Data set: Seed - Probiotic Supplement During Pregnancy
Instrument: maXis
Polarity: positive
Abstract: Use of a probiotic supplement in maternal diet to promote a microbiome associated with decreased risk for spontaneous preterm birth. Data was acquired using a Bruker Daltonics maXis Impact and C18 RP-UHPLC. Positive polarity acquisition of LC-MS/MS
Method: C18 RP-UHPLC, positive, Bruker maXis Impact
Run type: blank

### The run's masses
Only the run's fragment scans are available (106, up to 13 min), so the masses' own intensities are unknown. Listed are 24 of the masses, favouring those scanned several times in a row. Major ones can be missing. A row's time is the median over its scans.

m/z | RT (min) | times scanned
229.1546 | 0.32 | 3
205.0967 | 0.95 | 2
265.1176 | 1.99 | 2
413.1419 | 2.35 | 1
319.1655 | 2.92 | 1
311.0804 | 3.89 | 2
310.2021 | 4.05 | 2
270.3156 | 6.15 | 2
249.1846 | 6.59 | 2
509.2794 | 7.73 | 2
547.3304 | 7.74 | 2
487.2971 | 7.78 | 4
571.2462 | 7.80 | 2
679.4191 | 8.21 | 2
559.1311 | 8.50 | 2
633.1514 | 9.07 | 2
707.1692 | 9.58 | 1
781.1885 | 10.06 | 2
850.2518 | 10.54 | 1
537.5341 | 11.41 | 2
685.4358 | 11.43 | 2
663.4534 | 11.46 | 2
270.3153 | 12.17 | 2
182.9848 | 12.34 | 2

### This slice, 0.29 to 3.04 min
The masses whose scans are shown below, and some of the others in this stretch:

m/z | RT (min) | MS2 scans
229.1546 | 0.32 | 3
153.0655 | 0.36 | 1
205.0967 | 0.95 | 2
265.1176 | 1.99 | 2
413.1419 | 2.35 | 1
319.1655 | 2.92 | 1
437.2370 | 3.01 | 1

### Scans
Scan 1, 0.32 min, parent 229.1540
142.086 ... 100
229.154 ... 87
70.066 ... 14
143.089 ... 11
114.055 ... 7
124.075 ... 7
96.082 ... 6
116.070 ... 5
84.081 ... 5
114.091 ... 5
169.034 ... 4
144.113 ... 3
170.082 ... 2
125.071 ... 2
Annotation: Tentatively Tmap, CC(C(=O)N1CCCC1C(=O)[O-])[N+](C)(C)C (C11H21N2O3, [M]+).
Chance of each structure:
  0.68 Tmap, CC(C(=O)N1CCCC1C(=O)[O-])[N+](C)(C)C as [M]+
  0.03 C[N+](C)(C)CCC(=O)N1CCCC1C(=O)O as [M]+ (in silico)
  0.29 something else
Peak formulas, by exact mass:
  70.066 C4H8N+
  84.081 C5H10N+
  96.082 C6H10N+
  114.055 C5H8NO2+
  114.091 C6H12NO+
  116.070 C5H10NO2+
  124.075 C7H10NO+
  142.086 C7H12NO2+ (loss of C4H9NO)
  229.154 precursor

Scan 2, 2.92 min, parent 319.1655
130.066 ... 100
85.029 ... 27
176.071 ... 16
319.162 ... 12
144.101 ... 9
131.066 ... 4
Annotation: Tentatively C[N+](C)(C)CC(CC(=O)[O-])OC(=O)Cc1c[nH]c2ccccc12 (C17H22N2O4, [M+H]+). Class: Indoles and derivatives.
Chance of each structure for C17H22N2O4 [M+H]+:
  0.64 C[N+](C)(C)CC(CC(=O)[O-])OC(=O)Cc1c[nH]c2ccccc12
  0.36 something else
Peak formulas, by exact mass:
  85.029 C4H5O2+
  130.066 C9H8N+
  144.101 C7H14NO2+
  176.071 C10H10NO2+
  319.162 precursor

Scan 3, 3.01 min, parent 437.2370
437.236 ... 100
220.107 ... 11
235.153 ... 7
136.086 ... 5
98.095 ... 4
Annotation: Tentatively Nonaethylene glycol, OCCOCCOCCOCCOCCOCCOCCOCCOCCO (C18H38O10, [M+Na]+). This ion alone may not settle the call.
Peak formulas, by exact mass:
  235.153 C11H23O5+
  437.236 precursor

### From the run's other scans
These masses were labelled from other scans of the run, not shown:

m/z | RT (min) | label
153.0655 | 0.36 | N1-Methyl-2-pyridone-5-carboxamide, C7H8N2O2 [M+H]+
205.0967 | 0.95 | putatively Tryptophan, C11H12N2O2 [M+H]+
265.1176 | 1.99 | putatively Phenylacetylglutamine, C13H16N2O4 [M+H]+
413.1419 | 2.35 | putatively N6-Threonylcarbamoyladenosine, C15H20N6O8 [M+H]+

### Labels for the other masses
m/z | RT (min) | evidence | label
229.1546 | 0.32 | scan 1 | tentatively Tmap, C11H21N2O3 [M]+
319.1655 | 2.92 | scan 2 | tentatively C[N+](C)(C)CC(CC(=O)[O-])OC(=O)Cc1c[nH]c2ccccc12, C17H22N2O4 [M+H]+
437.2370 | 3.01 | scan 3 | tentatively Nonaethylene glycol, C18H38O10 [M+Na]+, usually a lab contaminant